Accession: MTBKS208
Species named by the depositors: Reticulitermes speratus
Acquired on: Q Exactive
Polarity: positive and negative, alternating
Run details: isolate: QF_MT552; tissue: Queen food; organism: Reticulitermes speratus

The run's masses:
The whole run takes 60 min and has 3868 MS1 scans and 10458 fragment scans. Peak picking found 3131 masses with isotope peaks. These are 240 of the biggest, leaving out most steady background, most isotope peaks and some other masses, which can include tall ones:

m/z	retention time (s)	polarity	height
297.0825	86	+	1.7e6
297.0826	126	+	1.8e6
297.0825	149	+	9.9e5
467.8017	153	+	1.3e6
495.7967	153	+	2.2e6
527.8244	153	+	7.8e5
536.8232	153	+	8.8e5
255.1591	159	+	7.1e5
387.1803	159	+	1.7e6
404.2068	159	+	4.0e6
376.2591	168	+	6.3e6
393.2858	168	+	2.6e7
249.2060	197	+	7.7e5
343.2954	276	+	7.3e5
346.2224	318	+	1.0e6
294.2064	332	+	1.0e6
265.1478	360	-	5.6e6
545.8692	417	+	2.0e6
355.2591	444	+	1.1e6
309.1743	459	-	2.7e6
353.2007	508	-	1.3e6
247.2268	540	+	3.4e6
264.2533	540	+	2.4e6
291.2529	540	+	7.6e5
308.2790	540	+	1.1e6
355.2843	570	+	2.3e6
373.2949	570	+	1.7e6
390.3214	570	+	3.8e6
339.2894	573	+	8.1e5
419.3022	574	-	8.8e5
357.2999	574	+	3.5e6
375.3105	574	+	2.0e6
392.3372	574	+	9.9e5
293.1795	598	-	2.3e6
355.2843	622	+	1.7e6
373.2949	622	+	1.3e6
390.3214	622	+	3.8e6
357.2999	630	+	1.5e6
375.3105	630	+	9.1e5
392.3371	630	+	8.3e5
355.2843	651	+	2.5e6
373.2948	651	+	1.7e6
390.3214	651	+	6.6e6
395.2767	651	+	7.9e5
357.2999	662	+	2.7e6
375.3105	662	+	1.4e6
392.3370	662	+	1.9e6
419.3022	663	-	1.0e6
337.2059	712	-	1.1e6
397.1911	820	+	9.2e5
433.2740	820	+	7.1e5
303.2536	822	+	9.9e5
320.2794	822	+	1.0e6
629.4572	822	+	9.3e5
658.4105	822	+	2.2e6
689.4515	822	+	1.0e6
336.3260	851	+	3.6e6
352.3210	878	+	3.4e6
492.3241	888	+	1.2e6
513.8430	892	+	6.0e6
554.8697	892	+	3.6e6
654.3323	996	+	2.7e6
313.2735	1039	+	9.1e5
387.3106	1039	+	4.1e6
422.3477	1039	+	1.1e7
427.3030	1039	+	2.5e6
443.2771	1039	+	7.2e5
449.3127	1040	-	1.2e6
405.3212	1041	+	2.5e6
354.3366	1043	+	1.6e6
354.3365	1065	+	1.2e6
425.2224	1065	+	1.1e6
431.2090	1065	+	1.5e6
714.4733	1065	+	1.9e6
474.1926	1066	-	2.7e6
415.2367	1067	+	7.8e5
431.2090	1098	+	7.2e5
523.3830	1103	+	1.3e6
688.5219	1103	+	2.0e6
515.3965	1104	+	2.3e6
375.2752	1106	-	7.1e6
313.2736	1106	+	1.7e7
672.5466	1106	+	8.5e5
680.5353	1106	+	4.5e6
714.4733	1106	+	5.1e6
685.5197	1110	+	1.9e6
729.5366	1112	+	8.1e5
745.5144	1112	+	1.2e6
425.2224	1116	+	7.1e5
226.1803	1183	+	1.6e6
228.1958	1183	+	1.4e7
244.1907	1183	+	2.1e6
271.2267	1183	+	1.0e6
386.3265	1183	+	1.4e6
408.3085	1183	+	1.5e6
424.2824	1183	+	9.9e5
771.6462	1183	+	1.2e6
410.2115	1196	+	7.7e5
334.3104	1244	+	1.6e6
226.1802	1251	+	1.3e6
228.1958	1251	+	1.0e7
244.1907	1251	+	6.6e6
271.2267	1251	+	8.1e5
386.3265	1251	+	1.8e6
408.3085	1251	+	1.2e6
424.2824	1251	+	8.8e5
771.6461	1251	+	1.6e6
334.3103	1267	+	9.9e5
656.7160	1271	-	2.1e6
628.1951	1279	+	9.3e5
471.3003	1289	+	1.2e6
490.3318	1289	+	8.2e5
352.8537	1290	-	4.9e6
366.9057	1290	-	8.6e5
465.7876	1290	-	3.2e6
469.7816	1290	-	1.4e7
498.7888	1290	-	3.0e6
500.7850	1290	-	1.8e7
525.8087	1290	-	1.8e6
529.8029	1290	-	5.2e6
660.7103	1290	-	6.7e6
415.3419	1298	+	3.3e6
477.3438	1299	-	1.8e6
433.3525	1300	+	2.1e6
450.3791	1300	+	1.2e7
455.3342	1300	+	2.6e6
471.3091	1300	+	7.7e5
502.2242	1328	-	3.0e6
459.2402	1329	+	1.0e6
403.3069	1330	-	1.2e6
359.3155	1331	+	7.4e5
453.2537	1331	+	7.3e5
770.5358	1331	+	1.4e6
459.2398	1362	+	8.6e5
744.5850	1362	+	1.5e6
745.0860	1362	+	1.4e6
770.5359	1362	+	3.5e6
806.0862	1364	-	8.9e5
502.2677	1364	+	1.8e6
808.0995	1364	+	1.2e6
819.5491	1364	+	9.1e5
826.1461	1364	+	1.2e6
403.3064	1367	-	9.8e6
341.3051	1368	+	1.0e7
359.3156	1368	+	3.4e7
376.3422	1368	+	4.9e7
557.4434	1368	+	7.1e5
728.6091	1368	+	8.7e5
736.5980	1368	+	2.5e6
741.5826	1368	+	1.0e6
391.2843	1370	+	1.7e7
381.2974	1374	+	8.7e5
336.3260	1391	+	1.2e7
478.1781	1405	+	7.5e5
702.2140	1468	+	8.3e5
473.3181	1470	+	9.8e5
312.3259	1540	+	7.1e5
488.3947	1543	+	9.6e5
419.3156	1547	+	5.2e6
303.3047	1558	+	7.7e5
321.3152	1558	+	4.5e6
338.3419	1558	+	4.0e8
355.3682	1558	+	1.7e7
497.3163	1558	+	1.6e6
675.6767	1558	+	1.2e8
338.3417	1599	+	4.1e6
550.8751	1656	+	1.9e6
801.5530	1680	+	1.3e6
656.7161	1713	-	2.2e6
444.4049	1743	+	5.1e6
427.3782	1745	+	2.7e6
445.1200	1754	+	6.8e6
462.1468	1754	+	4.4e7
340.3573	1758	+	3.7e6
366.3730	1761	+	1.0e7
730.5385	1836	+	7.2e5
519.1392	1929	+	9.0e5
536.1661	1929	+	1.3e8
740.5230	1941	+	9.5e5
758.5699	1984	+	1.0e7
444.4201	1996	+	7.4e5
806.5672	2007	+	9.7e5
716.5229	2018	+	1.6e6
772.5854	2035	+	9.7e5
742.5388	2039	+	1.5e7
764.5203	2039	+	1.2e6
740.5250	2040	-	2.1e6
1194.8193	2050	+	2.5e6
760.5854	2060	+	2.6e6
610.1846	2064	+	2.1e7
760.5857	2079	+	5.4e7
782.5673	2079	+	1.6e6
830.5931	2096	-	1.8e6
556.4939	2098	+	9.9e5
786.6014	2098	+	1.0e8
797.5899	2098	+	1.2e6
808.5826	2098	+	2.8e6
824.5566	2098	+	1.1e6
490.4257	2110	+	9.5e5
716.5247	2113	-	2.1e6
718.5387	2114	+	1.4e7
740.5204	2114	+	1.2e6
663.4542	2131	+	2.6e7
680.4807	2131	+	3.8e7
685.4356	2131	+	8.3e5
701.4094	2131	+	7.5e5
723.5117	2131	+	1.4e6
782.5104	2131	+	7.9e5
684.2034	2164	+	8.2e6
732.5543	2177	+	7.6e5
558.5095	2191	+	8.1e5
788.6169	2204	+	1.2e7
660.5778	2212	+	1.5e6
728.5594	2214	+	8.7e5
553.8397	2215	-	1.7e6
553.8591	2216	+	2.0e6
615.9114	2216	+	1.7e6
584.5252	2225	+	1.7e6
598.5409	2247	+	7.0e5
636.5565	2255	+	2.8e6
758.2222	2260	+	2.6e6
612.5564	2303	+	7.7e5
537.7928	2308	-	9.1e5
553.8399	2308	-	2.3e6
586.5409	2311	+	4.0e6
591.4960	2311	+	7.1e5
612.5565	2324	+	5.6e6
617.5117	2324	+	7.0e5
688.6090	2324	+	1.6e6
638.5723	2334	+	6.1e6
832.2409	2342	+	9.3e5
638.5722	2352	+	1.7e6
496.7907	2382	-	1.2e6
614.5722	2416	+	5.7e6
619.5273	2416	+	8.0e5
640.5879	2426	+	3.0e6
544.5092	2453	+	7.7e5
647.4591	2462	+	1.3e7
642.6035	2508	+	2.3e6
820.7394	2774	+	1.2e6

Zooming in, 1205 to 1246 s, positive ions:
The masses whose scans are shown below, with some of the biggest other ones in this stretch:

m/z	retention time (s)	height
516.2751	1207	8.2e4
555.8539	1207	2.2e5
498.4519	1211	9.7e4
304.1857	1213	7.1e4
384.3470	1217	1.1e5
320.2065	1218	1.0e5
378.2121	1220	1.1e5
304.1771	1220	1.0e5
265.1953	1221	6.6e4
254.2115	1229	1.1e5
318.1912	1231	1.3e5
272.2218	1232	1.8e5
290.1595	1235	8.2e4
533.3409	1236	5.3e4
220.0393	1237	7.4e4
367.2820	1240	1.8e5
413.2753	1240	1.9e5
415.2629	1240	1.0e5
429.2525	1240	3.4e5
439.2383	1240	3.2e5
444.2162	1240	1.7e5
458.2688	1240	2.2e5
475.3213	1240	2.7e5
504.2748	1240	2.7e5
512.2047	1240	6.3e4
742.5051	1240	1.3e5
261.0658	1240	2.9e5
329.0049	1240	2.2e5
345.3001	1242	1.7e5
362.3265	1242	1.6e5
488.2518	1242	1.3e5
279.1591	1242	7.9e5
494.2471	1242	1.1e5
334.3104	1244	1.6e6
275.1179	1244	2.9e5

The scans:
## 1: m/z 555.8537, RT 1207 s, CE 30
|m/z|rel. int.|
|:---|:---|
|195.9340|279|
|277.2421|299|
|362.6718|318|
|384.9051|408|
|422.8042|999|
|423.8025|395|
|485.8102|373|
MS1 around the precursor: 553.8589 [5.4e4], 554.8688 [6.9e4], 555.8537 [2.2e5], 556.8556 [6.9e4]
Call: Likely inorganic or metal-containing ion.

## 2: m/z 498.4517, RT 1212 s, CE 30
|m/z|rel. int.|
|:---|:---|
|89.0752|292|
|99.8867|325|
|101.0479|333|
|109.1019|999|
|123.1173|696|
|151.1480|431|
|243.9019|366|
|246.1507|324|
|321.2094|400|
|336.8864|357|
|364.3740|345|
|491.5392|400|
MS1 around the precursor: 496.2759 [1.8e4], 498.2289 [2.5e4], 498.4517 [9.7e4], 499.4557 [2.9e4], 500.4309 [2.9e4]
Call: Tentative composition C30H60NO4+.

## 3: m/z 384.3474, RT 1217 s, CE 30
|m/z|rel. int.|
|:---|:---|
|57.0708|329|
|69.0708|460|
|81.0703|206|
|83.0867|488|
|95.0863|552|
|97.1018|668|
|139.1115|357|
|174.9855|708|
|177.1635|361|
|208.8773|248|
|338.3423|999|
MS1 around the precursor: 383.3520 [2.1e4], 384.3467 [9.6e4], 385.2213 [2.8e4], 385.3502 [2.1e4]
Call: C23H46NO3+; most likely C23H45NO3 as [M+H]+. No structure assigned.
Fragment ions:
57.0708 C4H9+
69.0708 C5H9+
81.0703 C6H9+
83.0867 C6H11+
95.0863 C7H11+
97.1018 C7H13+
139.1115 C9H15O+
177.1635 C13H21+
338.3423 C22H44NO+ (CH2O2 lost)

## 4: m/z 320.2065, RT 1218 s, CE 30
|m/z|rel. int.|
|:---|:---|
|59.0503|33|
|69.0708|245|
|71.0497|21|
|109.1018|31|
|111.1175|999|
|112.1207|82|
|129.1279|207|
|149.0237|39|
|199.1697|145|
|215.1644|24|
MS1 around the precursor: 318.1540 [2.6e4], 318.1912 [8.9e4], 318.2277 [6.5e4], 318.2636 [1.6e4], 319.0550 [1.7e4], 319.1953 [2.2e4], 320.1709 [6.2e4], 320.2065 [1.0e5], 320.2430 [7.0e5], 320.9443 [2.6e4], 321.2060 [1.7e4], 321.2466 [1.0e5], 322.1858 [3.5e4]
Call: C15H30NO6+; most likely C15H26O6 as [M+NH4]+. No structure assigned. The spectrum may be mixed.
Fragment ions:
69.0708 C5H9+
111.1175 C8H15+
129.1279 C8H17O+
199.1697 C12H23O2+

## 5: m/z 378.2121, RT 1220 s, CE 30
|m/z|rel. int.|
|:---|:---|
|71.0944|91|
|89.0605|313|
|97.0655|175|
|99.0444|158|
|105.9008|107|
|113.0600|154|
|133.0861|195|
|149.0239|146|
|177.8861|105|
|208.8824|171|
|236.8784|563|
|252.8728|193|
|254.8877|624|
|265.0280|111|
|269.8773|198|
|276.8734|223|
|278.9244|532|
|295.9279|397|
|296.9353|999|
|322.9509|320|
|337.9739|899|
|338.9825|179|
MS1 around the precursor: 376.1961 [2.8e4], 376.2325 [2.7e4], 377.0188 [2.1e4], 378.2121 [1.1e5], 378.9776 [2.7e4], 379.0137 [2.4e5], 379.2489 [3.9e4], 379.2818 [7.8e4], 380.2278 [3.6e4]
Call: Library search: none. Formula: undetermined.

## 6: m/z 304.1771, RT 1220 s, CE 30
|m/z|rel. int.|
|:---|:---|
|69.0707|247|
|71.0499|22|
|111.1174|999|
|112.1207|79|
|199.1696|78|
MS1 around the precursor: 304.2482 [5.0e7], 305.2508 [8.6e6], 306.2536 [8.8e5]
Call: [M+H]+ of C15H21N5O2; a weak lead is N=C(N)NCCCC1NC(=O)C(Cc2ccccc2)NC1=O or something close to it. The call may need more than this one scan. The spectrum may be mixed.
Fragment ions:
69.0707 C5H9+
111.1174 C8H15+

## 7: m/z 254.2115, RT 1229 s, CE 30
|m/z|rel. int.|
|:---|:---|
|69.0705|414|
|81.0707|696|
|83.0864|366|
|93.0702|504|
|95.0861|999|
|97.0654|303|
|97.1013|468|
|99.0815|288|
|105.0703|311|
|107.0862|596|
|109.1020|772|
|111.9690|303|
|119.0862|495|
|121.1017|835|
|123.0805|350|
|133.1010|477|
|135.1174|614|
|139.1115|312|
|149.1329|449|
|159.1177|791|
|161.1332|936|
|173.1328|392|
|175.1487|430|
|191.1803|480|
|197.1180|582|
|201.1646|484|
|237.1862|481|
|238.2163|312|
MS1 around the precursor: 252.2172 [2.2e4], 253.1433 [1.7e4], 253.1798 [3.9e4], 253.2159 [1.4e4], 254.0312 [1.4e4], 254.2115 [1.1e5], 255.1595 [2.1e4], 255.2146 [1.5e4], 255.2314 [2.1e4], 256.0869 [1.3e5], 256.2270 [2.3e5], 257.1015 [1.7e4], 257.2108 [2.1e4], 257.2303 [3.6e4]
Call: The ion is C15H28NO2+.
Fragment ions:
69.0705 C5H9+
81.0707 C6H9+
83.0864 C6H11+
93.0702 C7H9+
95.0861 C7H11+
97.0654 C6H9O+
97.1013 C7H13+
99.0815 C6H11O+
105.0703 C8H9+
107.0862 C8H11+
109.1020 C8H13+
119.0862 C9H11+
121.1017 C9H13+
123.0805 C8H11O+
133.1010 C10H13+
135.1174 C10H15+
139.1115 C9H15O+
149.1329 C11H17+
159.1177 C12H15+
161.1332 C12H17+
173.1328 C13H17+
175.1487 C13H19+
191.1803 C14H23+ (CH5NO2 lost)
201.1646 C15H21+ (2 H2O + NH3 lost)
237.1862 C15H25O2+ (NH3 lost)

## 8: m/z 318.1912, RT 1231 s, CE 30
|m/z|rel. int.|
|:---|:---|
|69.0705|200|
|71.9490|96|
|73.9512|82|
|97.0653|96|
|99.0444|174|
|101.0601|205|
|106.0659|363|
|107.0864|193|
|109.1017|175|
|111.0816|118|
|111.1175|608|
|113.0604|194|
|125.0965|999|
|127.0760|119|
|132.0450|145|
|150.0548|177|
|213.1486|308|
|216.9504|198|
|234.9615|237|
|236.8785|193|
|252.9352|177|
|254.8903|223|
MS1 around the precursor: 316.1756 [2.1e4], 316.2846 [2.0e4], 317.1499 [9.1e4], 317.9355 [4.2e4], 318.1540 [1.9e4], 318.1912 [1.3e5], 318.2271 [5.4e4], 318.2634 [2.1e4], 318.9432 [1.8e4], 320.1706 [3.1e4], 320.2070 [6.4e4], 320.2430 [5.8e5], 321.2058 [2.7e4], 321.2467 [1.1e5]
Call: Tentative composition C15H28NO6+. The spectrum may be mixed.
Fragment ions:
69.0705 C5H9+
97.0653 C6H9O+
99.0444 C5H7O2+
101.0601 C5H9O2+
107.0864 C8H11+
109.1017 C8H13+
111.0816 C7H11O+
111.1175 C8H15+
113.0604 C6H9O2+
125.0965 C8H13O+
127.0760 C7H11O2+
150.0548 C8H8NO2+
213.1486 C12H21O3+

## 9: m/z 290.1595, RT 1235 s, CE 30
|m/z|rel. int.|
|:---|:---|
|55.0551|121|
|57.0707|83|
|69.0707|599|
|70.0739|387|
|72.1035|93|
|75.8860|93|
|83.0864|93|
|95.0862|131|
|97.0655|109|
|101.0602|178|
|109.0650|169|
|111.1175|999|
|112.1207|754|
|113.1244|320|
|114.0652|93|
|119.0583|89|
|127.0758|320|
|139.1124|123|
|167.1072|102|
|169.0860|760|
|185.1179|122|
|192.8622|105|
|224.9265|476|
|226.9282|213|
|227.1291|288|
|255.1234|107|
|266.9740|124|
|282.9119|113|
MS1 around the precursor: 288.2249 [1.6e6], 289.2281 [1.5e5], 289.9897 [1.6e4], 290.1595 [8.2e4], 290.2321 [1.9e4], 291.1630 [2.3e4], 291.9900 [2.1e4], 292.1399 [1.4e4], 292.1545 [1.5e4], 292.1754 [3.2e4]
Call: Tentative composition C13H24NO6+.
Fragment ions:
55.0551 C4H7+
57.0707 C4H9+
69.0707 C5H9+
83.0864 C6H11+
95.0862 C7H11+
97.0655 C6H9O+
101.0602 C5H9O2+
109.0650 C7H9O+
111.1175 C8H15+
127.0758 C7H11O2+
139.1124 C9H15O+
167.1072 C10H15O2+
169.0860 C9H13O3+
185.1179 C10H17O3+
227.1291 C12H19O4+ (CH5NO2 lost)
255.1234 C13H19O5+ (H2O + NH3 lost)

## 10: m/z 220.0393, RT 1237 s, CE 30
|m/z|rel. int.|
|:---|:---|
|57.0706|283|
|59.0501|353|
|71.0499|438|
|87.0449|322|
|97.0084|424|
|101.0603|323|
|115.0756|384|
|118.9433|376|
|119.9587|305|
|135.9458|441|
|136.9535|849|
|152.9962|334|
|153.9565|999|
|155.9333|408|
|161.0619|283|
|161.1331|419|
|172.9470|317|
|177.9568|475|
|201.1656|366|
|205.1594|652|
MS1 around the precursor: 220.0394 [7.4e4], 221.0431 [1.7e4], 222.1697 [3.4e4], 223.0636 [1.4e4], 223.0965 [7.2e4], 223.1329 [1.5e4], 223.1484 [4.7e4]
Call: Probably not a sample metabolite as such: iron adduct ion, FeC7H16O4+.

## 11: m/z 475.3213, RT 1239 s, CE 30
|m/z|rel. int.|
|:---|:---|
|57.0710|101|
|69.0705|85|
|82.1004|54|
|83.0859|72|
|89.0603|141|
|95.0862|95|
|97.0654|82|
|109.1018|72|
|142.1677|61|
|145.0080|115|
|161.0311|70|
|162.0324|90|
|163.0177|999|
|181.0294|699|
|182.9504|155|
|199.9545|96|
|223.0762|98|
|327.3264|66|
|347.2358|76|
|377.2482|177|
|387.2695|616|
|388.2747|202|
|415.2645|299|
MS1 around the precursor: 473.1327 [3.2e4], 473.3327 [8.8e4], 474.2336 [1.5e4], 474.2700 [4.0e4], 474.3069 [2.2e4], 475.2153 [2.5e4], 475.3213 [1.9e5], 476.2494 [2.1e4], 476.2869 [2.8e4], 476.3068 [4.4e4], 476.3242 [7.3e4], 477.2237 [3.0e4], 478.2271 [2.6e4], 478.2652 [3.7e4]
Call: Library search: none. Formula: undetermined.

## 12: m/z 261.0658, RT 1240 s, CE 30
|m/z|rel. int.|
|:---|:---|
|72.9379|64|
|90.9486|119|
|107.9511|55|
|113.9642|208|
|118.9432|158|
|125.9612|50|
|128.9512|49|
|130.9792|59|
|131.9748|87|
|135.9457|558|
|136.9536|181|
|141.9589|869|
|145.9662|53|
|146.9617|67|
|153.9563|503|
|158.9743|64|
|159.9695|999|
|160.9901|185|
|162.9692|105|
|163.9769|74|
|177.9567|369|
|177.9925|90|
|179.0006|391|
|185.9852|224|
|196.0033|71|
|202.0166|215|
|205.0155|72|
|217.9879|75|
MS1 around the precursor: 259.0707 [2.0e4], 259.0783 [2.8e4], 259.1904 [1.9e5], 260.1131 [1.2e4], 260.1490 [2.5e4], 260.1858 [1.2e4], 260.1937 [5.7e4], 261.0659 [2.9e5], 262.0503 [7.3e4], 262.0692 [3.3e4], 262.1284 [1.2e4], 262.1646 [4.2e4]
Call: Probably not a sample metabolite as such: iron adduct ion, FeC9H19NO4+.

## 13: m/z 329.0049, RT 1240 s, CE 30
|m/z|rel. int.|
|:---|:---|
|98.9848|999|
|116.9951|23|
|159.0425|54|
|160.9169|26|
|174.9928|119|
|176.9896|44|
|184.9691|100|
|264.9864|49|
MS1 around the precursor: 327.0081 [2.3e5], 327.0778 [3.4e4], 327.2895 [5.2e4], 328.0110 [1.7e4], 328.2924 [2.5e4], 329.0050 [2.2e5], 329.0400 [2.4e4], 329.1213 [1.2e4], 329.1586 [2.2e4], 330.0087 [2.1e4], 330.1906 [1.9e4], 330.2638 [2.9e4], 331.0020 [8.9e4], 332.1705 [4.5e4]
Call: Likely inorganic or metal-containing ion. This scan alone may not settle the call.

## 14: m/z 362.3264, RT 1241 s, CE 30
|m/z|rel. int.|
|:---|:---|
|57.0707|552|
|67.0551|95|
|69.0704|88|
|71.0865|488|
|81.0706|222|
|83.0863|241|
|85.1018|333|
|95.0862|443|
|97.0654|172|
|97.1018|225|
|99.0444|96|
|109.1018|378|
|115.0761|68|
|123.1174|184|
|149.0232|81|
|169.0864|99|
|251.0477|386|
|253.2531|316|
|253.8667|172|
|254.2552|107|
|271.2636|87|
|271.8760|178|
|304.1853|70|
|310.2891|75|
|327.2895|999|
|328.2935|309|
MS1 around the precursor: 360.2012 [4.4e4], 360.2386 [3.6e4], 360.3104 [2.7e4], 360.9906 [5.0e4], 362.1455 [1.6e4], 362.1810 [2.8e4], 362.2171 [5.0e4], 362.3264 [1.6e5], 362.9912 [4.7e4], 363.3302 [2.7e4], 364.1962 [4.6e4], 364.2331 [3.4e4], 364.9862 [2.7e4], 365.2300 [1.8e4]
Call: C20H44NO4+; most likely C20H40O4 as [M+NH4]+. No structure assigned. Class: Glycerolipids.
Fragment ions:
57.0707 C4H9+
67.0551 C5H7+
69.0704 C5H9+
71.0865 C5H11+
81.0706 C6H9+
83.0863 C6H11+
85.1018 C6H13+
95.0862 C7H11+
97.0654 C6H9O+
97.1018 C7H13+
99.0444 C5H7O2+
109.1018 C8H13+
115.0761 C6H11O2+
123.1174 C9H15+
253.2531 C17H33O+
271.2636 C17H35O2+ (C3H9NO2 lost)
327.2895 C20H39O3+ (H2O + NH3 lost)

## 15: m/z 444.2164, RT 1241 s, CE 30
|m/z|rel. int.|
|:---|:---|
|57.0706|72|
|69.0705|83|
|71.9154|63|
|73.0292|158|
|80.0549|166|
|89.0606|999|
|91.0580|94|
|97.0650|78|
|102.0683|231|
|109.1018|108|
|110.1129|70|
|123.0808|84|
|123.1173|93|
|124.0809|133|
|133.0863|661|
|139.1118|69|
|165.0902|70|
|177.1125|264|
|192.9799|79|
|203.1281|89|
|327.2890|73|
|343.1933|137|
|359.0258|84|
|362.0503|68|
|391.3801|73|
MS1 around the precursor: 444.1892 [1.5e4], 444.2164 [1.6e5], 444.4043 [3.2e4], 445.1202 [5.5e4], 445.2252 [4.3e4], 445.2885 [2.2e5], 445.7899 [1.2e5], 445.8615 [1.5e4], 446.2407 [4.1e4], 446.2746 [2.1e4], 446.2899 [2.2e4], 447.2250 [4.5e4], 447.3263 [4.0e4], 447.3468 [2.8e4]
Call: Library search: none. Formula: undetermined.

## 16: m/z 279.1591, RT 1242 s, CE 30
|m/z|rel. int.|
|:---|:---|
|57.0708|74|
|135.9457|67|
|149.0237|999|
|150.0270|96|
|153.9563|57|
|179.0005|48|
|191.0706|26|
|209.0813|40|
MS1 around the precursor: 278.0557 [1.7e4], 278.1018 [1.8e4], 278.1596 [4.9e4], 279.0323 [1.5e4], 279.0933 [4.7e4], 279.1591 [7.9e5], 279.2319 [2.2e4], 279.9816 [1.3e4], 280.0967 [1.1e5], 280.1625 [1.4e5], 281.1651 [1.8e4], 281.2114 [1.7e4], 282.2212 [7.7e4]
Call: [M+H]+ of C16H22O4; a weak lead is Dibutyl phthalate, CCCCOC(=O)c1ccccc1C(=O)OCCCC or something close to it. Class: Benzene and substituted derivatives.
Fragment ions:
57.0708 C4H9+
149.0237 C8H5O3+

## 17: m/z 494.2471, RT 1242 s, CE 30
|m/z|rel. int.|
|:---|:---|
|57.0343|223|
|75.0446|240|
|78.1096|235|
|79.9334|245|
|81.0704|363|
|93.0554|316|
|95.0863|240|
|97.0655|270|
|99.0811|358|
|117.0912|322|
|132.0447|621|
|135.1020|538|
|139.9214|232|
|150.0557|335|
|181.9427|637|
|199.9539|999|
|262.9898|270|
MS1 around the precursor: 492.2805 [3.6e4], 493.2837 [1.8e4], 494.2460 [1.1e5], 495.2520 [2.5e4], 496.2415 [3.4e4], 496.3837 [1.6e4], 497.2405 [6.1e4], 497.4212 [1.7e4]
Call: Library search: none. Candidate ion formulas, none certain: C18H45N3O6PS2+, score 0.15.

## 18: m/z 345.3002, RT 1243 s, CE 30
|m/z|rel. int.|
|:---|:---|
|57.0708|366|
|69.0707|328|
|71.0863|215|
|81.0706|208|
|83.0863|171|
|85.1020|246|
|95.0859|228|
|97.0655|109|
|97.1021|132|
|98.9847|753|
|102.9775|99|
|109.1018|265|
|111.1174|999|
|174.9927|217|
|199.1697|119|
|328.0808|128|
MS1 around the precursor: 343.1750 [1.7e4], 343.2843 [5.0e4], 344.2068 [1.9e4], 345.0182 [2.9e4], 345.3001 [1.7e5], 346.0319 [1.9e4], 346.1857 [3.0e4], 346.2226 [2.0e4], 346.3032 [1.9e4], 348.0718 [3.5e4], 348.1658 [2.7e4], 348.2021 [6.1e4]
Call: Appears at about the same time as scan 14, and the two masses fit one molecule, C20H40O4, as [M+NH4]+ there and [M+H]+ here. So this ion is probably C20H41O4+.
Fragment ions:
57.0708 C4H9+
69.0707 C5H9+
71.0863 C5H11+
81.0706 C6H9+
83.0863 C6H11+
85.1020 C6H13+
95.0859 C7H11+
97.0655 C6H9O+
97.1021 C7H13+
109.1018 C8H13+
111.1174 C8H15+
199.1697 C12H23O2+

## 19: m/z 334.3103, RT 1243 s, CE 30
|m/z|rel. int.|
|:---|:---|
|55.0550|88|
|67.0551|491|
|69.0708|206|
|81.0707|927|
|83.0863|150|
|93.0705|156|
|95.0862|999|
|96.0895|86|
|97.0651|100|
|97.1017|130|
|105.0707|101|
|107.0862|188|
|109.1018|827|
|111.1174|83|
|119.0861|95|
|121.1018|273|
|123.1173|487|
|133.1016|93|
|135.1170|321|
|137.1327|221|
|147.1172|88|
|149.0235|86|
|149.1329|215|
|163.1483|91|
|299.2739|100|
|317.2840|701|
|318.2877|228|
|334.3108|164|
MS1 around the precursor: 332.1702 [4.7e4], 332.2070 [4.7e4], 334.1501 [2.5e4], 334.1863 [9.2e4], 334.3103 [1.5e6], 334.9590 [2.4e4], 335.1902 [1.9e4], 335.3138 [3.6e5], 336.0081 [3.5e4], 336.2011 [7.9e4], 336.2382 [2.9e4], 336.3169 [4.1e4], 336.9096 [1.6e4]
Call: The ion is C22H40NO+. Class: Fatty Acyls.
Fragment ions:
55.0550 C4H7+
67.0551 C5H7+
69.0708 C5H9+
81.0707 C6H9+
83.0863 C6H11+
93.0705 C7H9+
95.0862 C7H11+
97.0651 C6H9O+
97.1017 C7H13+
105.0707 C8H9+
107.0862 C8H11+
109.1018 C8H13+
111.1174 C8H15+
119.0861 C9H11+
121.1018 C9H13+
123.1173 C9H15+
133.1016 C10H13+
135.1170 C10H15+
137.1327 C10H17+
147.1172 C11H15+
149.1329 C11H17+
163.1483 C12H19+
299.2739 C22H35+ (H2O + NH3 lost)
317.2840 C22H37O+ (NH3 lost)
334.3108 C22H40NO+ precursor

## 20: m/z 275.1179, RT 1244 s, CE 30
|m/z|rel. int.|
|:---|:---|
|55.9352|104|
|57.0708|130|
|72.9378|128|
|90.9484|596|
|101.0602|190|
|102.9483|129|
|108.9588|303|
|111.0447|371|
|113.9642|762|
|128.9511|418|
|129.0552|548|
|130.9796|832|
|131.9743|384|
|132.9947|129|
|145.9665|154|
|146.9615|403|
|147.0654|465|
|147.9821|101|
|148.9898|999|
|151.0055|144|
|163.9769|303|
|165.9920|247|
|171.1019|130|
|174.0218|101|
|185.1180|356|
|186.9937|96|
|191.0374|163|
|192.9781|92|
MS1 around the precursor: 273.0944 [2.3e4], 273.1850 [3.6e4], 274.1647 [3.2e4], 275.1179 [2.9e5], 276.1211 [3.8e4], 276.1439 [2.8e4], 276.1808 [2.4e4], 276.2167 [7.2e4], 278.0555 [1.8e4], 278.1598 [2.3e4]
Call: Probably not a sample metabolite as such: iron adduct ion, FeC11H25NO3+.

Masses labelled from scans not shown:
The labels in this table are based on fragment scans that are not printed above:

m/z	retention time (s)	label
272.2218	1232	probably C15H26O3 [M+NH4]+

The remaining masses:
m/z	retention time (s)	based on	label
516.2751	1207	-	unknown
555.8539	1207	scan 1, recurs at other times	probably an inorganic or metal-containing ion (perhaps background, or a peak's tail)
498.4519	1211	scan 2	tentatively C30H60NO4+
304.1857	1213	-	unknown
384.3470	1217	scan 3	probably C23H45NO3 [M+H]+
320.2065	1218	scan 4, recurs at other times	probably C15H26O6 [M+NH4]+ (the spectrum may be mixed) (perhaps background, or a peak's tail)
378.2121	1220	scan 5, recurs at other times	unknown (perhaps background, or a peak's tail)
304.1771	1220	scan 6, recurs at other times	tentatively N=C(N)NCCCC1NC(=O)C(Cc2ccccc2)NC1=O or an isomer, C15H21N5O2 [M+H]+ (the spectrum may be mixed) (perhaps background, or a peak's tail)
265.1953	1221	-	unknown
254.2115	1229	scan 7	C15H28NO2+
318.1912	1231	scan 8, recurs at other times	tentatively C15H28NO6+ (the spectrum may be mixed) (perhaps background, or a peak's tail)
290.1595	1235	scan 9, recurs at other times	tentatively C13H24NO6+ (perhaps background, or a peak's tail)
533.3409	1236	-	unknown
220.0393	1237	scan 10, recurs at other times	probably an iron adduct ion (perhaps background, or a peak's tail)
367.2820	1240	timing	probably [M+Na]+ of the molecule that gives 345.3001 (C20H40O4)
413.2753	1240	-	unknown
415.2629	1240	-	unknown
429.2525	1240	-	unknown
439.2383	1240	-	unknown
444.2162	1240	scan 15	unknown
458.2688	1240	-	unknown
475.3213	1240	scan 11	unknown
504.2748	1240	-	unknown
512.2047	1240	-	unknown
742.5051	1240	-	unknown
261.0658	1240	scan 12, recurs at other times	probably an iron adduct ion (perhaps background, or a peak's tail)
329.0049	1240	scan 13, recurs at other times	probably an inorganic or metal-containing ion (perhaps background, or a peak's tail)
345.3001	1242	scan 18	probably C20H40O4 [M+H]+
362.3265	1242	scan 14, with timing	probably [M+NH4]+ of the molecule that gives 345.3001 (C20H40O4)
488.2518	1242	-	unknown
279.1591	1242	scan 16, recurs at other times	tentatively Dibutyl phthalate or an isomer, C16H22O4 [M+H]+, usually a lab contaminant (perhaps background, or a peak's tail)
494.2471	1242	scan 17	unknown
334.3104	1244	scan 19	C22H40NO+
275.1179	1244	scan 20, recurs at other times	probably an iron adduct ion (perhaps background, or a peak's tail)

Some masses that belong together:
- At 1242 s, 3 masses probably come from one molecule, C20H40O4: 345.3001 [M+H]+, 367.2820 [M+Na]+ and 362.3265 [M+NH4]+.